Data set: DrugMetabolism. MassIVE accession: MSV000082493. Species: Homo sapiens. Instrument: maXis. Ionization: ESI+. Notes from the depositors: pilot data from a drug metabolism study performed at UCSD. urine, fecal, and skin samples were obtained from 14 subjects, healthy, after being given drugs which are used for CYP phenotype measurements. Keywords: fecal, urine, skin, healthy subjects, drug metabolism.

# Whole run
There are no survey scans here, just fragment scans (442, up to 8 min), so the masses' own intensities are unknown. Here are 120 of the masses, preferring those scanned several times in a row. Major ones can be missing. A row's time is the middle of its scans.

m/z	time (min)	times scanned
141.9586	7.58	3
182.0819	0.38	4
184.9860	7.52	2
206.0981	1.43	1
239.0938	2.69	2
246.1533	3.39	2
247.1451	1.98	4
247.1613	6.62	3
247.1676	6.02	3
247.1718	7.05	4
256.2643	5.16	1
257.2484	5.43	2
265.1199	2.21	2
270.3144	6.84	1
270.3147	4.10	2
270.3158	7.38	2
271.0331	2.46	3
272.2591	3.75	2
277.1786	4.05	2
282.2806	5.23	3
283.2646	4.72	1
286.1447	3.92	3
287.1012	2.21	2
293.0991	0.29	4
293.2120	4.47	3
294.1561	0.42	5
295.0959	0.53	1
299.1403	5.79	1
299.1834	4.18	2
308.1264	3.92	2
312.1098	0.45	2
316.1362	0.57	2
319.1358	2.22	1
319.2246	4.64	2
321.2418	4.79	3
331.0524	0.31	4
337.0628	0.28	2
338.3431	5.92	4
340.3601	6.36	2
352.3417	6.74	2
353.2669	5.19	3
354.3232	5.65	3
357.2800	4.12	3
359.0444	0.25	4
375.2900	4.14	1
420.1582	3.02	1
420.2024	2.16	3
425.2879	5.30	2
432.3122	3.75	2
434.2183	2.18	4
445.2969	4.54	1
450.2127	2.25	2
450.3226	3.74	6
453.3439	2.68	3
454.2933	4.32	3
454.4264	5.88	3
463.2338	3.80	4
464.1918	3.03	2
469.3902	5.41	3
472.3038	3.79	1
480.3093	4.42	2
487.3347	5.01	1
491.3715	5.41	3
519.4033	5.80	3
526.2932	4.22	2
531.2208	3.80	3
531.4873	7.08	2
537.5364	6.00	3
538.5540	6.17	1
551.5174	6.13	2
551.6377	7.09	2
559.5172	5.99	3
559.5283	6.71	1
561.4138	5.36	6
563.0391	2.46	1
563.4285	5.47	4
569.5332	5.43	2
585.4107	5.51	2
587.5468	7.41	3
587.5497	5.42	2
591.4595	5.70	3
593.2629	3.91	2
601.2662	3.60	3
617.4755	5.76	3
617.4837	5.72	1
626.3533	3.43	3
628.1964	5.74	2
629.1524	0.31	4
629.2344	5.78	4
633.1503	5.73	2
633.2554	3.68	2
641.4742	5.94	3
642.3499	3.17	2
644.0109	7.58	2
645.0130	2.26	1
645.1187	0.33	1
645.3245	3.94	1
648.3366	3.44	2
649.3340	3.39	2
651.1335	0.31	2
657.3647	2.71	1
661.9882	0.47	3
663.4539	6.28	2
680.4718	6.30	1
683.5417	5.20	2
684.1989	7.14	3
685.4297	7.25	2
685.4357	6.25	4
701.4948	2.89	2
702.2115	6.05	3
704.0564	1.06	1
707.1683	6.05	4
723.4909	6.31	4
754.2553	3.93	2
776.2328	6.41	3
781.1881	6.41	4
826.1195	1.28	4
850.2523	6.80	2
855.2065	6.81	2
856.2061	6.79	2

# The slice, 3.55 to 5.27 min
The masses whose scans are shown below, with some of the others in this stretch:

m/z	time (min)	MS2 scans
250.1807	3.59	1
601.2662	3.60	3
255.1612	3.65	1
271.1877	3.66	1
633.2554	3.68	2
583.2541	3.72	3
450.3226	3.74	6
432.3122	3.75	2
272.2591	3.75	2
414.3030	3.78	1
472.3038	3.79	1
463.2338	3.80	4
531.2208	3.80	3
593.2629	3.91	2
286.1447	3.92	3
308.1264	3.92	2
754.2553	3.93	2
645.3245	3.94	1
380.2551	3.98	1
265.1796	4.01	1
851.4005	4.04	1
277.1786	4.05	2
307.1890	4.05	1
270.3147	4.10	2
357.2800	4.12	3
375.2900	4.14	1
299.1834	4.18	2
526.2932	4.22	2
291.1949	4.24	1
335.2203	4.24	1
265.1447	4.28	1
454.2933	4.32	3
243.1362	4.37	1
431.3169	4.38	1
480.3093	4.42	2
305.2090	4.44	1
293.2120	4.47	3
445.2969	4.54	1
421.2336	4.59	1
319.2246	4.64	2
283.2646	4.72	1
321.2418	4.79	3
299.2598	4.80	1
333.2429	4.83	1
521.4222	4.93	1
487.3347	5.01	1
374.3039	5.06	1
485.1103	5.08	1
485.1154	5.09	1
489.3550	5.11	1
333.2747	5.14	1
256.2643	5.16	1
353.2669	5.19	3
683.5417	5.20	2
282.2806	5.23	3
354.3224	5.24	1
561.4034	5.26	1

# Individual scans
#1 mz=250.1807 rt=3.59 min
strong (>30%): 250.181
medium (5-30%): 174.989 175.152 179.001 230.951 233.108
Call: Best ion formula, uncertain: C15H24NO2+. This scan alone may not settle the call.

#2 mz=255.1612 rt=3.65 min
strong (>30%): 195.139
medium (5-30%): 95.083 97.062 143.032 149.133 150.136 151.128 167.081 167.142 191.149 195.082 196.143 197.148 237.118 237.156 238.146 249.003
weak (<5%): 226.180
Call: Ion C14H23O4+, likely [M+H]+ of C14H22O4; structure open. This scan alone may not settle the call. Confidence 0.81.
Peak assignments: 143.032 = C6H7O4+ | 149.133 = C11H17+ | 167.142 = C11H19O+ (C3H4O3 lost) | 195.139 = C12H19O2+ (C2H4O2 lost)

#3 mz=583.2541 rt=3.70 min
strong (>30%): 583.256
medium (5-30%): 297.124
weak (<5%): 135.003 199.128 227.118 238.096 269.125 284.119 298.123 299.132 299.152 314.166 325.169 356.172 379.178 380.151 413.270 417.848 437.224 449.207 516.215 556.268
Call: Best ion formula, uncertain: C33H35N4O6+. Confidence 0.66.
Peak assignments: 135.003 = C2H3N2O5+ | 227.118 = C14H15N2O+ | 238.096 = C14H12N3O+ | 284.119 = C19H14N3+ | 298.123 = C21H16NO+ | 314.166 = C21H20N3+ | 325.169 = C23H21N2+ | 356.172 = C23H22N3O+ | 437.224 = C29H29N2O2+ | 516.215 = C29H30N3O6+ (C4H5N lost) | 583.256 = C33H35N4O6+ (precursor)

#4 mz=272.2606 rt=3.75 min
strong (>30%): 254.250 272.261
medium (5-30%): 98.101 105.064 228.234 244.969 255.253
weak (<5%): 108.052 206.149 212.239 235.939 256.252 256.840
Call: Ion formula C16H34NO2+; adduct and structure open. This scan alone may not settle the call.

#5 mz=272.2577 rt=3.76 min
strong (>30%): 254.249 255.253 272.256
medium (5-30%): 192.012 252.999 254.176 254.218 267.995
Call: Ion C16H34NO2+, likely [M+H]+ of C16H33NO2; structure open. Confidence 0.81.
Peak assignments: 254.249 = C16H32NO+ (H2O lost) | 272.256 = C16H34NO2+ (precursor)

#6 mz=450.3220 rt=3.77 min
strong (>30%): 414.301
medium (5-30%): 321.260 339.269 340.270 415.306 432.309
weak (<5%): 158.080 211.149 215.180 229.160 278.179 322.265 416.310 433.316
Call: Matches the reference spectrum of Glycoursodeoxycholic acid. Formula C26H43NO5, ion [M+H]+, structure C1(O)CC2CC(O)CCC2(C)C2CCC3(C)C(C(C)CCC(O)=NCC(=O)O)CCC3C12. The isomer Glycohyodeoxycholic acid (CC(CCC(=O)NCC(=O)O)C1CCC2C3CC(O)C4CC(O)CCC4(C)C3CCC12C) fits about as well.
Peak assignments: 158.080 = C7H12NO3+ | 211.149 = C16H19+ | 215.180 = C16H23+ | 229.160 = C16H21O+ | 321.260 = C17H37O5+ | 339.269 = C24H35O+ | 414.301 = C26H40NO3+ (2 H2O lost) | 432.309 = C26H42NO4+ (H2O lost)

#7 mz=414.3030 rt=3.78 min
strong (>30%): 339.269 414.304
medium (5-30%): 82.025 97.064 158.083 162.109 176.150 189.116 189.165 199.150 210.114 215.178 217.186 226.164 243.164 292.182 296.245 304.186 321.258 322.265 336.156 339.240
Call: Precursor loses C2H5NO2 to 339.269. Formula: undetermined. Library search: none.

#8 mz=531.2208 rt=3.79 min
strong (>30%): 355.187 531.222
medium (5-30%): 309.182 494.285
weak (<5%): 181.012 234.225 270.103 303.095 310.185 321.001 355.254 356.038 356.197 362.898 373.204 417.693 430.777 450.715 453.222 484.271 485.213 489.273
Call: Best ion formula, uncertain: C26H36NaO10+. Confidence 0.55.
Peak assignments: 355.187 = C20H28NaO4+ | 485.213 = C25H34NaO8+ (CH2O2 lost) | 531.222 = C26H36NaO10+ (precursor)

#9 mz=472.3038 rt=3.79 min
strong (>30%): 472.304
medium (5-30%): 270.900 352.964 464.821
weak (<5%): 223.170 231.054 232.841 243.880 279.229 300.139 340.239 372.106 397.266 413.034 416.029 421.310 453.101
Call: Elutes with scan 6, and together they fit one molecule, C26H43NO5, as [M+H]+ there and [M+Na]+ here. So this ion is probably C26H43NNaO5+.

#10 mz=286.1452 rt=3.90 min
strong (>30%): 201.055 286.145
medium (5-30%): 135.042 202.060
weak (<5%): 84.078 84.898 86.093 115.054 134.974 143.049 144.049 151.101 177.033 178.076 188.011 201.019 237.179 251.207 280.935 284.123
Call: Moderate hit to Piperine, O=C(C=CC=Cc1ccc2c(c1)OCO2)N1CCCCC1; C17H19NO3 as [M+H]+. The formula is firmer than the structure.
Peak assignments: 115.054 = C9H7+ | 135.042 = C8H7O2+ | 143.049 = C10H7O+ | 201.055 = C12H9O3+ (C5H11N lost) | 286.145 = C17H20NO3+ (precursor)

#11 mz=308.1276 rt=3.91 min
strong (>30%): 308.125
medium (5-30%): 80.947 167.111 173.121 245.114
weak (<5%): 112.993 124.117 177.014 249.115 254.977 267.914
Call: Comes out with scan 10, and together they fit one molecule, C17H19NO3, as [M+H]+ there and [M+Na]+ here. So this ion is probably C17H19NNaO3+.

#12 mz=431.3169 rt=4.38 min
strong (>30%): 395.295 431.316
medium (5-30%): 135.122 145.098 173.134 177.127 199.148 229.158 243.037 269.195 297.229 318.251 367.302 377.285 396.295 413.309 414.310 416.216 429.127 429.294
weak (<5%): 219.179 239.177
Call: Ion formula C27H43O4+; adduct and structure open.

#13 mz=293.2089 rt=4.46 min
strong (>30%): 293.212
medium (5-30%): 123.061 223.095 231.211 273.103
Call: Best ion formula, uncertain: C18H29O3+. This scan alone may not settle the call.

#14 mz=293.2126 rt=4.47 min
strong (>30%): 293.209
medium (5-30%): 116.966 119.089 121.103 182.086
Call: Best ion formula, uncertain: C18H29O3+. This scan alone may not settle the call.

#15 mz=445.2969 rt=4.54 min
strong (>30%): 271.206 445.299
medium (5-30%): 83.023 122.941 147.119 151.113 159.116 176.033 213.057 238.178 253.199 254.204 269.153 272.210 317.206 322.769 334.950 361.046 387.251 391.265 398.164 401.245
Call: Ion C27H41O5+, likely [M+H]+ of C27H40O5; structure open. This scan alone may not settle the call. Confidence 0.91.
Peak assignments: 159.116 = C12H15+ | 269.153 = C18H21O2+ | 271.206 = C19H27O+ | 387.251 = C24H35O4+ (C3H6O lost) | 391.265 = C27H35O2+ (3 H2O lost)

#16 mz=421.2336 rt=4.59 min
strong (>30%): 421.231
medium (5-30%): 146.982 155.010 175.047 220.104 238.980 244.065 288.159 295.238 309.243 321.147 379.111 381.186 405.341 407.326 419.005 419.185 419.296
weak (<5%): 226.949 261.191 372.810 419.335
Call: Best ion formula, uncertain: C18H39NaO7P+.

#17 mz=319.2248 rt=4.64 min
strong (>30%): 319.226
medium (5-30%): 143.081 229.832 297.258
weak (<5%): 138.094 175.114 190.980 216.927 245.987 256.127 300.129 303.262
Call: Ion formula C18H32NaO3+; adduct and structure open. Another ion of the same compound would help confirm this.

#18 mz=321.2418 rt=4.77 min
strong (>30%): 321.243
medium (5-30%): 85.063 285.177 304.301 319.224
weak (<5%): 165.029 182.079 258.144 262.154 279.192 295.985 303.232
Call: Ion formula C20H33O3+; adduct and structure open. This scan alone may not settle the call.

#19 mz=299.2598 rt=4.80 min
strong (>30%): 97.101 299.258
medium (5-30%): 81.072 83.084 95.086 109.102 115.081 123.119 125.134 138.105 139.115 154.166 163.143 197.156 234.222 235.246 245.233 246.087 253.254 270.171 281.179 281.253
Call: Best ion formula, uncertain: C18H35O3+.

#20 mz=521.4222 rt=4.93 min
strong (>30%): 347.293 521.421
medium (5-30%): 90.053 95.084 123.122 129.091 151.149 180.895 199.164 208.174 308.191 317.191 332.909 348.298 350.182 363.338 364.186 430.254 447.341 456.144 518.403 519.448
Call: Best ion formula, uncertain: C32H57O5+. This scan alone may not settle the call.

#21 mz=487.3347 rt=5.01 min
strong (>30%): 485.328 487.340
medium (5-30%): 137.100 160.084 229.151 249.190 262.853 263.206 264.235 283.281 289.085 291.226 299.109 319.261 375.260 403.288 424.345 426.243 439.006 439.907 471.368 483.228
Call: Best ion formula, uncertain: C28H48NaO5+. Another ion of the same compound would help confirm this.

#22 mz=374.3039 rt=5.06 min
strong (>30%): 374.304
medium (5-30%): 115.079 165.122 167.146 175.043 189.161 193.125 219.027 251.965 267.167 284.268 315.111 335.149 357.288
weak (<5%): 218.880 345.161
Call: Best ion formula, uncertain: C22H41NNaO2+. Another ion of the same compound would help confirm this.

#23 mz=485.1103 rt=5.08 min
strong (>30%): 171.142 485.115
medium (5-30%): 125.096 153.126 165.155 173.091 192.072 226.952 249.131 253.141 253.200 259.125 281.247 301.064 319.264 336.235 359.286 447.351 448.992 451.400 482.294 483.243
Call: Best ion formula, uncertain: C23H21F3N2NaO3S+. Another ion of the same compound would help confirm this.

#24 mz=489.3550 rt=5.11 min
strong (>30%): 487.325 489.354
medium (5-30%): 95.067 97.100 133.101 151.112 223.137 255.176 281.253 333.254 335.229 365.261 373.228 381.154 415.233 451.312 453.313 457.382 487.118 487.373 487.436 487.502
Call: Best ion formula, uncertain: C30H49O5+. This scan alone may not settle the call.

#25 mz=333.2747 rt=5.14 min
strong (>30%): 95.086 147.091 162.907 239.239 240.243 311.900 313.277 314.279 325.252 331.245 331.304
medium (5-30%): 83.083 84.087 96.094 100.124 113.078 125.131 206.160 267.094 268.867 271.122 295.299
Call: Small ions: 125.131 C9H17+, 95.086 C7H11+. Formula: undetermined. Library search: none.

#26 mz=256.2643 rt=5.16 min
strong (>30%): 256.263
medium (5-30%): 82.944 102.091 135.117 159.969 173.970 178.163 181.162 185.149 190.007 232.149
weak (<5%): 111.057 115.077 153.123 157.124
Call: Best ion formula, uncertain: C16H34NO+. This scan alone may not settle the call.

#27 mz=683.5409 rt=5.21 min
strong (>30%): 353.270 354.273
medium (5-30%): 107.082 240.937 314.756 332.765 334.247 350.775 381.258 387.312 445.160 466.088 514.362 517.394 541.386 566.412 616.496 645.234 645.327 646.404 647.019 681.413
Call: Ion formula C38H76NaO8+; adduct and structure open. This scan alone may not settle the call. Confidence 0.94.
Peak assignments: 353.270 = C21H37O4+ | 381.258 = C20H38NaO5+ | 387.312 = C22H43O5+

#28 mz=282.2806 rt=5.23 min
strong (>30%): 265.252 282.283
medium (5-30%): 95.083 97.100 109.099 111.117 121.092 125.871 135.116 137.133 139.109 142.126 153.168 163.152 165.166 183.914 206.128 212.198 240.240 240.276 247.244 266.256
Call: Precursor loses NH3 to 265.252, H2O + NH3 to 247.244. Small ions: 137.133 C10H17+, 111.117 C8H15+, 97.100 C7H13+. Formula: undetermined. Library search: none.

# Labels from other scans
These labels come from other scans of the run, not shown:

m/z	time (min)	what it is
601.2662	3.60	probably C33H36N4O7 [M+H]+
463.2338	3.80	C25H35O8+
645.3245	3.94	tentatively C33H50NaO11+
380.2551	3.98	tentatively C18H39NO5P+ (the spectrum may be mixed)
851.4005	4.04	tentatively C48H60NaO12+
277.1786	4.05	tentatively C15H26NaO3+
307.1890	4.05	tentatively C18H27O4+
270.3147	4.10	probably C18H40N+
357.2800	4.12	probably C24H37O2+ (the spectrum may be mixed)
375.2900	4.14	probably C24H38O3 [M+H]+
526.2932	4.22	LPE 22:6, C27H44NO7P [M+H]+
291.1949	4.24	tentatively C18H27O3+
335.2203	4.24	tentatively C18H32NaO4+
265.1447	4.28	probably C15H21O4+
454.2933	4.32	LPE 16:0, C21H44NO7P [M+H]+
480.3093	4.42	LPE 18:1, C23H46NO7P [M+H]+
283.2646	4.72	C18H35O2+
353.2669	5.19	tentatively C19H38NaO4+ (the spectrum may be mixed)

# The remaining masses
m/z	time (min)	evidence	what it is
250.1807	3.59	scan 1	tentatively C15H24NO2+
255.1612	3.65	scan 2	probably C14H22O4 [M+H]+
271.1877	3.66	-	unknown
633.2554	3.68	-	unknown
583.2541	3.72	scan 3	tentatively C33H35N4O6+
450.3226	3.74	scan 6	putatively Glycoursodeoxycholic acid or an isomer, C26H43NO5 [M+H]+
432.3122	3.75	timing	probably [M+H-H2O]+ of the molecule that gives 450.3226 (putatively Glycoursodeoxycholic acid or an isomer)
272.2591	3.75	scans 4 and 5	probably C16H33NO2 [M+H]+
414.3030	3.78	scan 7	unknown
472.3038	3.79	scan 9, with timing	probably [M+Na]+ of the molecule that gives 450.3226 (putatively Glycoursodeoxycholic acid or an isomer)
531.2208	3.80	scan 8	tentatively C26H36NaO10+
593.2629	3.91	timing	probably [2M+Na]+ of the molecule that gives 286.1447 (tentatively Piperine or an isomer)
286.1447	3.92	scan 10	tentatively Piperine or an isomer, C17H19NO3 [M+H]+
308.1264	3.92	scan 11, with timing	probably [M+Na]+ of the molecule that gives 286.1447 (tentatively Piperine or an isomer)
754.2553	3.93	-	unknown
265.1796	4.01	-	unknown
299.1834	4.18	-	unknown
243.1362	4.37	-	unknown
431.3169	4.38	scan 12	probably C27H43O4+
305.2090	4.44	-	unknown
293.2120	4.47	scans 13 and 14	tentatively C18H29O3+
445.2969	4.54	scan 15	probably C27H40O5 [M+H]+
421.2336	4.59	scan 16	tentatively C18H39NaO7P+
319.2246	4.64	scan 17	probably C18H32NaO3+
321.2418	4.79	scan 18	probably C20H33O3+
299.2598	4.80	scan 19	tentatively C18H35O3+
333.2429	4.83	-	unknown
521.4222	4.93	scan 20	tentatively C32H57O5+
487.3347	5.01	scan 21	tentatively C28H48NaO5+
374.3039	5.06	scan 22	tentatively C22H41NNaO2+
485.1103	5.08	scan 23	tentatively C23H21F3N2NaO3S+
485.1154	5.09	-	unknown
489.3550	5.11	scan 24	tentatively C30H49O5+
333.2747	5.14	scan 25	unknown
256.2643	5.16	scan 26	tentatively C16H34NO+
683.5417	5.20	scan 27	probably C38H76NaO8+
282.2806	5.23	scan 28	unknown
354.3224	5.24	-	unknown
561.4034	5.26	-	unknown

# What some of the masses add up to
- At 3.74 min, 3 masses probably come from one molecule, putatively Glycoursodeoxycholic acid or an isomer (C26H43NO5): 450.3226 [M+H]+, 472.3038 [M+Na]+ and 432.3122 [M+H-H2O]+.
- At 3.92 min, 3 masses probably come from one molecule, tentatively Piperine or an isomer (C17H19NO3): 286.1447 [M+H]+, 308.1264 [M+Na]+ and 593.2629 [2M+Na]+.